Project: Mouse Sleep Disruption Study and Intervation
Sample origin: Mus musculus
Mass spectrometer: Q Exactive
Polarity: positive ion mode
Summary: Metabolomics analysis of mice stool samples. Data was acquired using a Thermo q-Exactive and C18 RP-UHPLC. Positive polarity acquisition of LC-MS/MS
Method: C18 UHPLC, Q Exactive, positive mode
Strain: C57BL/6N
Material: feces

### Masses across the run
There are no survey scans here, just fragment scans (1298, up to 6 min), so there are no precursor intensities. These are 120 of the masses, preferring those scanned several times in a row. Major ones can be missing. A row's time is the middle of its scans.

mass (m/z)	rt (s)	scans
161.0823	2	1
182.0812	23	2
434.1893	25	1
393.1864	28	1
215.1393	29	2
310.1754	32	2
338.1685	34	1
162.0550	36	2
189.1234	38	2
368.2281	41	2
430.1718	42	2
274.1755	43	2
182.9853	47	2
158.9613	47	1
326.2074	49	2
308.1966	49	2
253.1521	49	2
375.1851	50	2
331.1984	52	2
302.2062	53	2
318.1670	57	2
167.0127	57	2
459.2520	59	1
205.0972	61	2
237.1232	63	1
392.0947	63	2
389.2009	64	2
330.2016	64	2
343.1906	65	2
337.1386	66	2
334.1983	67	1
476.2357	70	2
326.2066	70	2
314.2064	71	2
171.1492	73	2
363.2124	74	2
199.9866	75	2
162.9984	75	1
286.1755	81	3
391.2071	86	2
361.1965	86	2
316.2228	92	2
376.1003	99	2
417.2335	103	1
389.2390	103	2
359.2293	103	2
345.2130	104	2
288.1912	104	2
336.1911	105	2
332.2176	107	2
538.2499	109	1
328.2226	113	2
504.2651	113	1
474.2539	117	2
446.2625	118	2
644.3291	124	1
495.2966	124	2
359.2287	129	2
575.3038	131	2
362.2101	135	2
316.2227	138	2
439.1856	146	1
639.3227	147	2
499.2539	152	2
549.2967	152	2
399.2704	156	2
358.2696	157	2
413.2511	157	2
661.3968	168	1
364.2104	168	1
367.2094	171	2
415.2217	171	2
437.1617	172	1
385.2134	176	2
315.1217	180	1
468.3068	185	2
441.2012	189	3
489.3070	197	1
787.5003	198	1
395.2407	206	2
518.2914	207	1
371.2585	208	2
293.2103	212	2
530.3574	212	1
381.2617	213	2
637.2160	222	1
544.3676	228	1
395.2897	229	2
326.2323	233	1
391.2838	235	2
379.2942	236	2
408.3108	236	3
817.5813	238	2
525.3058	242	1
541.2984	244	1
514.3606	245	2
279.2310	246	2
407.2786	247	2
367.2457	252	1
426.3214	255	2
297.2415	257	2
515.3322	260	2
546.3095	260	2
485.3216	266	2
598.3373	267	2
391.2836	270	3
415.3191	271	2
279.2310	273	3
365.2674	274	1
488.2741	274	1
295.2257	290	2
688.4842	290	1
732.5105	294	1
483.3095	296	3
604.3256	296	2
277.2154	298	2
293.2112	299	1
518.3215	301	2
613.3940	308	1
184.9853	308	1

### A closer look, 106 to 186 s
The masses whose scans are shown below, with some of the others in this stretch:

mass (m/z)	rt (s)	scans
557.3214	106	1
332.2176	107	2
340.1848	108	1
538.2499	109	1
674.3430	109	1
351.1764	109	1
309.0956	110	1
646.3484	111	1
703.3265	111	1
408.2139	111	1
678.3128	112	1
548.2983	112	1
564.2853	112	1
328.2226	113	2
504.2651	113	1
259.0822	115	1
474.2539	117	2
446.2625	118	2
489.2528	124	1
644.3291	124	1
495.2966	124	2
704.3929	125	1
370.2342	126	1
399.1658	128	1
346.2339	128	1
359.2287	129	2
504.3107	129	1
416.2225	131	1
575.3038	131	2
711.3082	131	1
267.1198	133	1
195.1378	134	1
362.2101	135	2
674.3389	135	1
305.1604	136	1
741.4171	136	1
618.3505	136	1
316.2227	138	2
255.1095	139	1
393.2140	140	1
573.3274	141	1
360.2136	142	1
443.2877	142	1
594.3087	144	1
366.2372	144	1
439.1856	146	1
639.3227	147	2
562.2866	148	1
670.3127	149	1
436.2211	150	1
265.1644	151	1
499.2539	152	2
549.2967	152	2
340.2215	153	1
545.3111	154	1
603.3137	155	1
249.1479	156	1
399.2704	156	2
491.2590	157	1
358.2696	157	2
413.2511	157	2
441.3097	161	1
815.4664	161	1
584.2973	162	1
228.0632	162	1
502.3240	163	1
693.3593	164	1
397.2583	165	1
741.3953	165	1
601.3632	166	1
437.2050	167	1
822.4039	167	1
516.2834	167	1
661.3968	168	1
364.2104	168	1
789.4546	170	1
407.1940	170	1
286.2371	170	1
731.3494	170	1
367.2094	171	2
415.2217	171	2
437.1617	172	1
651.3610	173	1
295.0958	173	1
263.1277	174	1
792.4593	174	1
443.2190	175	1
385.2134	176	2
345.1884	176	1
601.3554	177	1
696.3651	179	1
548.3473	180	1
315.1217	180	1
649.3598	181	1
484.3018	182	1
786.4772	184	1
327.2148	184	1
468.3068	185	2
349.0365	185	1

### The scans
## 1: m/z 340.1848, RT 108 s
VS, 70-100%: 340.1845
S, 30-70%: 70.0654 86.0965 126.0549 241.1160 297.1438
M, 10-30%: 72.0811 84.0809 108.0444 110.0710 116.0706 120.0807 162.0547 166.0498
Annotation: Likely formula C14H27N3O5 ([M+Na]+, ion C14H27N3NaO5+). This ion alone may not settle the call. Estimated probability 0.81.

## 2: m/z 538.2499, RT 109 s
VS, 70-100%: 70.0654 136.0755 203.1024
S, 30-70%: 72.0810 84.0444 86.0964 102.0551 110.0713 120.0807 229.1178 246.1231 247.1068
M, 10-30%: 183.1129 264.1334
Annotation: Likely formula C24H35N5O9 ([M+H]+, ion C24H36N5O9+). Estimated probability 0.86.
Chance of each structure for C24H35N5O9 [M+H]+: CC(C)C(NC(=O)C(CCC(=O)O)NC(=O)C(Cc1ccc(O)cc1)NC(=O)C(N)CCC(N)=O)C(=O)O (in silico): 0.12; none of these: 0.88

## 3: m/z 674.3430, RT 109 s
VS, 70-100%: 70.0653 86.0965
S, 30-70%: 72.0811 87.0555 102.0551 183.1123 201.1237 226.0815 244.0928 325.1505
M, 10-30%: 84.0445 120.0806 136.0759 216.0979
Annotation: Small ions: 102.0551 C4H8NO2+, 87.0555 C3H7N2O+, 86.0965 C5H12N+, 72.0811 C4H10N+, 70.0653 C4H8N+. Possible markers: 86.0965 (leucine or isoleucine immonium), 70.0653 (proline immonium).

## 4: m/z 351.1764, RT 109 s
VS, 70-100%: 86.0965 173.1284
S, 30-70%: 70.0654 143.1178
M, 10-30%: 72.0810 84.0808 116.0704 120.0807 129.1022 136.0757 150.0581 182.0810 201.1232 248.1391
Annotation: Best ion formula, uncertain: C14H27N2O8+. The call may need more than this one scan. Estimated probability 0.56.

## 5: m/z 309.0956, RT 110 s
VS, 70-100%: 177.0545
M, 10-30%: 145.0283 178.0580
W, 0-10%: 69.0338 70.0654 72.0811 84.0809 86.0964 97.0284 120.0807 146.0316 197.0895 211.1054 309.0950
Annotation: Losses from the precursor: C5H8O4 to 177.0545. Best ion formula, uncertain: C15H17O7+. Estimated probability 0.70.
Chance of each structure for C15H18O8 [M+H-H2O]+: COc1cc(C=CC(=O)OC2OC(CO)C(O)C2O)ccc1O: 0.05; COc1cc(C=CC(=O)O)ccc1OC1OC(CO)C(O)C1O (in silico): 0.04; 5-O-(trans-feruloyl)-arabinofuranose, COc1cc(C=CC(=O)OCC2OC(O)C(O)C2O)ccc1O: 0.04; none of these: 0.87

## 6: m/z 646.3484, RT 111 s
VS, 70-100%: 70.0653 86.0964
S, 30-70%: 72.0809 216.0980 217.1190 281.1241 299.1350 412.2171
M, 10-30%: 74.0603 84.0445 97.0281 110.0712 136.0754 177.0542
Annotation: Small ions: 86.0964 C5H12N+, 84.0445 C4H6NO+, 74.0603 C3H8NO+, 72.0809 C4H10N+, 70.0653 C4H8N+. Possible markers: 86.0964 (leucine or isoleucine immonium), 84.0445 (glutamate or glutamine fragment), 70.0653 (proline immonium).

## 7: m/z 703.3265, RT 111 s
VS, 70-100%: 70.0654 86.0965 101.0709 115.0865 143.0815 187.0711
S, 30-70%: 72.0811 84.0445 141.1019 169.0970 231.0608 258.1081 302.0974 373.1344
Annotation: Small ions: 115.0865 C5H11N2O+, 101.0709 C4H9N2O+, 86.0965 C5H12N+, 72.0811 C4H10N+, 70.0654 C4H8N+. Possible markers: 86.0965 (leucine or isoleucine immonium), 70.0654 (proline immonium).

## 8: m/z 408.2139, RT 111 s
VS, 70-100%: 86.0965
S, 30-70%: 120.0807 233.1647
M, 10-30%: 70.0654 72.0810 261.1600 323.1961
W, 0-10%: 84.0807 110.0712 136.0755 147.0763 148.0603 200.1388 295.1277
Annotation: Tentatively Leu-Glu-Phe, CC(C)CC(N)C(=O)NC(CCC(=O)O)C(=O)NC(Cc1ccccc1)C(=O)O or a related isomer (C20H29N3O6, [M+H]+). Estimated probability 0.52.

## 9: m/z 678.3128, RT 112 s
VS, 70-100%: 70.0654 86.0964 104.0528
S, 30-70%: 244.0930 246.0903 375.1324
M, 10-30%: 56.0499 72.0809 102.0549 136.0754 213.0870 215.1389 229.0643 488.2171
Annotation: Small ions: 102.0549 C4H8NO2+, 86.0964 C5H12N+, 72.0809 C4H10N+, 70.0654 C4H8N+, 56.0499 C3H6N+. Possible markers: 86.0964 (leucine or isoleucine immonium), 70.0654 (proline immonium).

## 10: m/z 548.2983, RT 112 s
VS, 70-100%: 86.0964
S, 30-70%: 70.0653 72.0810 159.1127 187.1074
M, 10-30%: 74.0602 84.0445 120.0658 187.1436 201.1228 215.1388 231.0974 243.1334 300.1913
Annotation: Small ions: 120.0658 C4H10NO3+, 86.0964 C5H12N+, 74.0602 C3H8NO+, 72.0810 C4H10N+, 70.0653 C4H8N+. Possible markers: 86.0964 (leucine or isoleucine immonium), 70.0653 (proline immonium).

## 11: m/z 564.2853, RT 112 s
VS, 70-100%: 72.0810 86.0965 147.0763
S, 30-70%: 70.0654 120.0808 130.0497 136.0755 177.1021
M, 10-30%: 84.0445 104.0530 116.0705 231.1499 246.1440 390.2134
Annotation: Small ions: 130.0497 C5H8NO3+, 120.0808 C8H10N+, 86.0965 C5H12N+, 72.0810 C4H10N+, 70.0654 C4H8N+. Possible markers: 120.0808 (phenylalanine immonium), 86.0965 (leucine or isoleucine immonium), 70.0654 (proline immonium).

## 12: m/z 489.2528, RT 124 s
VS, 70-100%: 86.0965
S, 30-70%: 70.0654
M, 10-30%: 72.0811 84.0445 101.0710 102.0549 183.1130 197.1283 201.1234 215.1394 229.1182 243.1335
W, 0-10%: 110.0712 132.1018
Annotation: Likely formula C21H36N4O9 ([M+H]+, ion C21H37N4O9+). Estimated probability 0.90. Class: Polypeptides.

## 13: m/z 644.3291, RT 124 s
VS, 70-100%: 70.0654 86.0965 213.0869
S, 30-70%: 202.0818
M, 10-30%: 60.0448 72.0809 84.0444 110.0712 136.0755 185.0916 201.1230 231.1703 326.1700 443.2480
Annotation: Likely formula C27H45N7O11 ([M+H]+, ion C27H46N7O11+). Estimated probability 0.94.

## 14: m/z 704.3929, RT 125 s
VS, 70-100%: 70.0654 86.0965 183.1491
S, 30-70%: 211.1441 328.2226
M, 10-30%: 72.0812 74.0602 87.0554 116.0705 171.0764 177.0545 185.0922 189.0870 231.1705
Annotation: Small ions: 116.0705 C5H10NO2+, 86.0965 C5H12N+, 74.0602 C3H8NO+, 72.0812 C4H10N+, 70.0654 C4H8N+. Possible markers: 86.0965 (leucine or isoleucine immonium), 70.0654 (proline immonium).

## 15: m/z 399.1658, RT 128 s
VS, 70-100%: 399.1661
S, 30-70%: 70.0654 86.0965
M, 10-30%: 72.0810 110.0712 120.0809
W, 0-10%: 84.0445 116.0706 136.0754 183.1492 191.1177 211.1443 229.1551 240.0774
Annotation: Best ion formula, uncertain: C20H23N4O5+. Estimated probability 0.55.

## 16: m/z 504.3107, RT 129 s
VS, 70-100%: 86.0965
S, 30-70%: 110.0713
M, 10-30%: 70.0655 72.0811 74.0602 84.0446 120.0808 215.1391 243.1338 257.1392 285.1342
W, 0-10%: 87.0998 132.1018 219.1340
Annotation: Small ions: 120.0808 C8H10N+, 86.0965 C5H12N+, 74.0602 C3H8NO+, 72.0811 C4H10N+, 70.0655 C4H8N+. Possible markers: 86.0965 (leucine or isoleucine immonium), 70.0655 (proline immonium).

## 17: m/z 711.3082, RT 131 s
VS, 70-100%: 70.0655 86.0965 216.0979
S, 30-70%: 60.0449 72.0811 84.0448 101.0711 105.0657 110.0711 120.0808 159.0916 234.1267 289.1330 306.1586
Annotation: Best ion formula, uncertain: C33H43N8O10+. Estimated probability 0.69.
Chance of each structure for C33H42N8O10 [M+H]+: NC(=O)CCC(NC(=O)C(CO)NC(=O)C(Cc1ccccc1)NC(=O)C(N)Cc1c[nH]c2ccccc12)C(=O)NCC(=O)NC(CO)C(=O)O (in silico): 0.18; none of these: 0.82

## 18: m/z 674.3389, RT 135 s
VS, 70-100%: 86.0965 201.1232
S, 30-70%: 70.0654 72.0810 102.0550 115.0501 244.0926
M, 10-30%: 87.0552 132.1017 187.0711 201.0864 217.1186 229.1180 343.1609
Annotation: Likely formula C28H47N7O12 ([M+H]+, ion C28H48N7O12+). Estimated probability 0.95. Class: Carboxylic acids and derivatives.

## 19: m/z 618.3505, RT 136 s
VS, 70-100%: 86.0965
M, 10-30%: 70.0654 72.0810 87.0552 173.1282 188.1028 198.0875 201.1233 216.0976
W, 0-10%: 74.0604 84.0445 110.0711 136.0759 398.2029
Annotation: Small ions: 87.0552 C3H7N2O+, 86.0965 C5H12N+, 84.0445 C4H6NO+, 72.0810 C4H10N+, 70.0654 C4H8N+. Possible markers: 86.0965 (leucine or isoleucine immonium), 70.0654 (proline immonium).

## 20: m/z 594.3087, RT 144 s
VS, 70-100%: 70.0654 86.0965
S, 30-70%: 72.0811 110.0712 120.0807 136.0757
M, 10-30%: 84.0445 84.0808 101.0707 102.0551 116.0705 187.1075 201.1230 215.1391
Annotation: Likely formula C28H43N5O9 ([M+H]+, ion C28H44N5O9+). Estimated probability 0.92.

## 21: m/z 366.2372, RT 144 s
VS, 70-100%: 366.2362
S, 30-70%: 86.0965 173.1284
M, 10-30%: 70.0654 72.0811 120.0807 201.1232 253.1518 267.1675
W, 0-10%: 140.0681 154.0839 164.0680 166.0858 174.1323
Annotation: Likely formula C17H33N3O4 ([M+Na]+, ion C17H33N3NaO4+). Estimated probability 0.96.

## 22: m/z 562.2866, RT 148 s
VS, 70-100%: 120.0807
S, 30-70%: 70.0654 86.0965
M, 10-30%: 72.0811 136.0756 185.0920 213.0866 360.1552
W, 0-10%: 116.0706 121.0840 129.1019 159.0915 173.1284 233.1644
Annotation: Likely formula C27H39N5O8 ([M+H]+, ion C27H40N5O8+). Estimated probability 0.94. Class: Polypeptides.

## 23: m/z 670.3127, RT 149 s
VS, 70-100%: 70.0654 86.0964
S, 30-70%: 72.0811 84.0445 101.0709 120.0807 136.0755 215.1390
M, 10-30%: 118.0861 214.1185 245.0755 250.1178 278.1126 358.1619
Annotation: Small ions: 101.0709 C4H9N2O+, 86.0964 C5H12N+, 84.0445 C4H6NO+, 72.0811 C4H10N+, 70.0654 C4H8N+. Possible markers: 86.0964 (leucine or isoleucine immonium), 84.0445 (glutamate or glutamine fragment), 70.0654 (proline immonium).

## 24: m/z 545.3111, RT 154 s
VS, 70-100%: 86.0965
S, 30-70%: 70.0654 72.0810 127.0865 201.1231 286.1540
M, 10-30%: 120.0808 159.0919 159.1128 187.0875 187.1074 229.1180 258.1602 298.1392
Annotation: Likely formula C27H40N6O6 ([M+H]+, ion C27H41N6O6+). Estimated probability 0.96. Class: Polypeptides.

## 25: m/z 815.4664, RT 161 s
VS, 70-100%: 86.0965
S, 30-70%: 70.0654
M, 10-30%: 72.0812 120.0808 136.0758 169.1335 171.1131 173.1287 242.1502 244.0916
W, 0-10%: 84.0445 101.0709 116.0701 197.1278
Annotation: Small ions: 120.0808 C8H10N+, 86.0965 C5H12N+, 84.0445 C4H6NO+, 72.0812 C4H10N+, 70.0654 C4H8N+. Possible markers: 120.0808 (phenylalanine immonium), 86.0965 (leucine or isoleucine immonium), 70.0654 (proline immonium).

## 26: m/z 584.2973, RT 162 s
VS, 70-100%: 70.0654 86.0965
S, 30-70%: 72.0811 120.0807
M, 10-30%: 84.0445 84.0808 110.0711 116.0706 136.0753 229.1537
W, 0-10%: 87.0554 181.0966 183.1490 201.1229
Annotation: Small ions: 120.0807 C8H10N+, 116.0706 C5H10NO2+, 86.0965 C5H12N+, 72.0811 C4H10N+, 70.0654 C4H8N+. Possible markers: 120.0807 (phenylalanine immonium), 86.0965 (leucine or isoleucine immonium), 70.0654 (proline immonium).

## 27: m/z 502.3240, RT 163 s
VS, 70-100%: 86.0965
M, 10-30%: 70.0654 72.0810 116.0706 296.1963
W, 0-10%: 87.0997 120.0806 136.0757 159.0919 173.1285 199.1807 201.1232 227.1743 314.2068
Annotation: Likely formula C23H43N5O7 ([M+H]+, ion C23H44N5O7+). Estimated probability 0.96.

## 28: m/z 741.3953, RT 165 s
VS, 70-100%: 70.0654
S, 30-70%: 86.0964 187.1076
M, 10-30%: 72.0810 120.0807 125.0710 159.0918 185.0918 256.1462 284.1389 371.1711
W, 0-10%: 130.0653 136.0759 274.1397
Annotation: Likely formula C36H52N8O9 ([M+H]+, ion C36H53N8O9+). Estimated probability 0.98.

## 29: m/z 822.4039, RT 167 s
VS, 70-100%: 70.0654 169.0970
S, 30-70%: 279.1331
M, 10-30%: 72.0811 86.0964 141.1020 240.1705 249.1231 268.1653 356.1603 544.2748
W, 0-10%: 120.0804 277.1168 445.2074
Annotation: Likely formula C41H55N7O11 ([M+H]+, ion C41H56N7O11+). Estimated probability 0.95. Class: Carboxylic acids and derivatives.

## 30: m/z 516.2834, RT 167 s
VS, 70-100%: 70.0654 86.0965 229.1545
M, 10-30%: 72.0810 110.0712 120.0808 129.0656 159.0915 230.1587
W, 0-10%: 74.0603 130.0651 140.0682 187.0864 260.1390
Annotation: Likely formula C26H37N5O6 ([M+H]+, ion C26H38N5O6+). Estimated probability 0.96.
Chance of each structure for C26H37N5O6 [M+H]+: CCC(C)C(NC(=O)C1CCCN1C(=O)C(Cc1c[nH]c2ccccc12)NC(=O)C(N)C(C)O)C(=O)O (in silico): 0.09; CC(C)CC(NC(=O)C1CCCN1C(=O)C(Cc1c[nH]c2ccccc12)NC(=O)C(N)C(C)O)C(=O)O (in silico): 0.04; none of these: 0.87

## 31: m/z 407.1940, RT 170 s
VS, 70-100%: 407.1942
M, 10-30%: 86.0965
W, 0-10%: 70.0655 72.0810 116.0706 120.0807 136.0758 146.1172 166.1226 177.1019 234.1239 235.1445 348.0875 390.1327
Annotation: Likely formula C22H28N2O4 ([M+Na]+, ion C22H28N2NaO4+). This ion alone may not settle the call. Estimated probability 0.91.

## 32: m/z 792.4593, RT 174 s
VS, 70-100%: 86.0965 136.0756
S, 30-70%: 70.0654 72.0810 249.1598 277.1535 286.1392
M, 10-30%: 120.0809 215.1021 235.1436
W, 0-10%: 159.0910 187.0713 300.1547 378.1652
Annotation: Small ions: 159.0910 C10H11N2+, 120.0809 C8H10N+, 86.0965 C5H12N+, 72.0810 C4H10N+, 70.0654 C4H8N+. Possible markers: 120.0809 (phenylalanine immonium), 86.0965 (leucine or isoleucine immonium), 70.0654 (proline immonium).

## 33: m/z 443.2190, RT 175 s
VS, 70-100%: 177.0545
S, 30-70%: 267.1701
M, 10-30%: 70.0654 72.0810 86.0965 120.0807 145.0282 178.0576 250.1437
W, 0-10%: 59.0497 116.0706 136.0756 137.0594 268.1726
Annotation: The ion is C24H31N2O6+. Estimated probability 0.98.

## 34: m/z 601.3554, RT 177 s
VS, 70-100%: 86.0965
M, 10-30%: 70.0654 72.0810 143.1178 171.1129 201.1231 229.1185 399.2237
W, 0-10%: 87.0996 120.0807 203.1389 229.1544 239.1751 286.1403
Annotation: Likely formula C27H48N6O9 ([M+H]+, ion C27H49N6O9+). Estimated probability 0.96. Class: Carboxylic acids and derivatives.

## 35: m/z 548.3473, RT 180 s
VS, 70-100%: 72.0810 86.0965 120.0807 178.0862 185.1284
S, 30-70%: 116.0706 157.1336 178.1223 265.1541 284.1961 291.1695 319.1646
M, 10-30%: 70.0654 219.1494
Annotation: Small ions: 120.0807 C8H10N+, 116.0706 C5H10NO2+, 86.0965 C5H12N+, 72.0810 C4H10N+, 70.0654 C4H8N+. Possible markers: 120.0807 (phenylalanine immonium), 86.0965 (leucine or isoleucine immonium), 70.0654 (proline immonium).

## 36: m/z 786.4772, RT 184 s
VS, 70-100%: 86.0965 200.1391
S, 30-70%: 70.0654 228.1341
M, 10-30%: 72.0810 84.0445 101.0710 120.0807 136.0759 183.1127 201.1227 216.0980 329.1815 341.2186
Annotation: Likely formula C35H63N9O11 ([M+H]+, ion C35H64N9O11+). Estimated probability 0.88.

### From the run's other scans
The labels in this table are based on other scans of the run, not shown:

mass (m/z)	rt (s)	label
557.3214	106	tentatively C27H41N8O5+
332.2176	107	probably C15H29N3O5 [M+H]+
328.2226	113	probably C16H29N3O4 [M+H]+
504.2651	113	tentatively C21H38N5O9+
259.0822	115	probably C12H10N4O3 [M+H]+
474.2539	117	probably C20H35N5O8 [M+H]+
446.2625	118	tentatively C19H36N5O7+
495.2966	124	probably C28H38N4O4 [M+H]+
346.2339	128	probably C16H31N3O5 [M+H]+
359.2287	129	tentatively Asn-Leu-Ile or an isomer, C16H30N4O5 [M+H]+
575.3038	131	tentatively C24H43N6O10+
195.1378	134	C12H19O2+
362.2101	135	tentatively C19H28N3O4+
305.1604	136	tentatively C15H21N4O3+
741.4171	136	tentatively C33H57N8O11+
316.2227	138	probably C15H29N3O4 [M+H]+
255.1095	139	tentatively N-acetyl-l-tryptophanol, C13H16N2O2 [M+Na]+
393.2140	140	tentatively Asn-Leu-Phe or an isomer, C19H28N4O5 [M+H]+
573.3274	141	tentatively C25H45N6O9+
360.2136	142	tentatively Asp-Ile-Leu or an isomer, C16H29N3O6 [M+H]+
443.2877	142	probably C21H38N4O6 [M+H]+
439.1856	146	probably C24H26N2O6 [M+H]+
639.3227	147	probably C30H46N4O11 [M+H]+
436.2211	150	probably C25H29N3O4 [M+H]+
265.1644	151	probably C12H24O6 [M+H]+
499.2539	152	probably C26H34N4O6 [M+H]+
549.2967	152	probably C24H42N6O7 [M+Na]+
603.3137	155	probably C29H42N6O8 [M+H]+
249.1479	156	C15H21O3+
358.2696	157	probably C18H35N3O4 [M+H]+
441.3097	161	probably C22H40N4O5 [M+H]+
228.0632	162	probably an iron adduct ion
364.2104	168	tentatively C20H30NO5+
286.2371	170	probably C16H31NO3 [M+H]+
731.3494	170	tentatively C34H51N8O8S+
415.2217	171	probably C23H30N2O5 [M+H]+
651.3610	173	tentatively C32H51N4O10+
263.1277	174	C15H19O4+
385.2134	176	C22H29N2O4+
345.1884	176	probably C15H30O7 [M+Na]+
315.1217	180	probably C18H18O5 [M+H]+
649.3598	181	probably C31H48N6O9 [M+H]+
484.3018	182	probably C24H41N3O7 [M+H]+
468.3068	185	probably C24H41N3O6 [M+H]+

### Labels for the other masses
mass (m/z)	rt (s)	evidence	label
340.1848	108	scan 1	probably C14H27N3O5 [M+Na]+
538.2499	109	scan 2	probably C24H35N5O9 [M+H]+
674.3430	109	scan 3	unknown
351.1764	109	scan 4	tentatively C14H27N2O8+
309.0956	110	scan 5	tentatively C15H17O7+
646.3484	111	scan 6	unknown
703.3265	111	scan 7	unknown
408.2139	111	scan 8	tentatively Leu-Glu-Phe or an isomer, C20H29N3O6 [M+H]+
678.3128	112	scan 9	unknown
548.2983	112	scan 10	unknown
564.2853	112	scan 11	unknown
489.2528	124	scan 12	probably C21H36N4O9 [M+H]+
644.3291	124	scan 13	probably C27H45N7O11 [M+H]+
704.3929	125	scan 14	unknown
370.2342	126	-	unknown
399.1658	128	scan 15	tentatively C20H23N4O5+
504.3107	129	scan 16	unknown
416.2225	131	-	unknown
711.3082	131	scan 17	tentatively C33H43N8O10+
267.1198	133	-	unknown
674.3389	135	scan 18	probably C28H47N7O12 [M+H]+
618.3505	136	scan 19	unknown
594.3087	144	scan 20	probably C28H43N5O9 [M+H]+
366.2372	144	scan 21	probably C17H33N3O4 [M+Na]+
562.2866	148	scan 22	probably C27H39N5O8 [M+H]+
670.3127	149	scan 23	unknown
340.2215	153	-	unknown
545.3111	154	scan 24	probably C27H40N6O6 [M+H]+
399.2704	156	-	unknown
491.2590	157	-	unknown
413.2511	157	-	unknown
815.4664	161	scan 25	unknown
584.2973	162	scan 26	unknown
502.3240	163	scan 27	probably C23H43N5O7 [M+H]+
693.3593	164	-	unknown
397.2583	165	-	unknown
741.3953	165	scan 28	probably C36H52N8O9 [M+H]+
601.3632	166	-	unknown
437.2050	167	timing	probably [M+Na]+ of the molecule that gives 415.2217 (C23H30N2O5)
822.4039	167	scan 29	probably C41H55N7O11 [M+H]+
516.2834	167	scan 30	probably C26H37N5O6 [M+H]+
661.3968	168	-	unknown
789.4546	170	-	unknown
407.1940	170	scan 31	probably C22H28N2O4 [M+Na]+
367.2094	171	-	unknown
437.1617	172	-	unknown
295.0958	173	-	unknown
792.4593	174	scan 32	unknown
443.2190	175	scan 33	C24H31N2O6+
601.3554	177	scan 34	probably C27H48N6O9 [M+H]+
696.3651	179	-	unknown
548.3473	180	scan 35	unknown
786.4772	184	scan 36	probably C35H63N9O11 [M+H]+
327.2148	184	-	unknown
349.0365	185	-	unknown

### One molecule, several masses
- At 171 s, 2 masses probably come from one molecule, C23H30N2O5: 415.2217 [M+H]+ and 437.2050 [M+Na]+.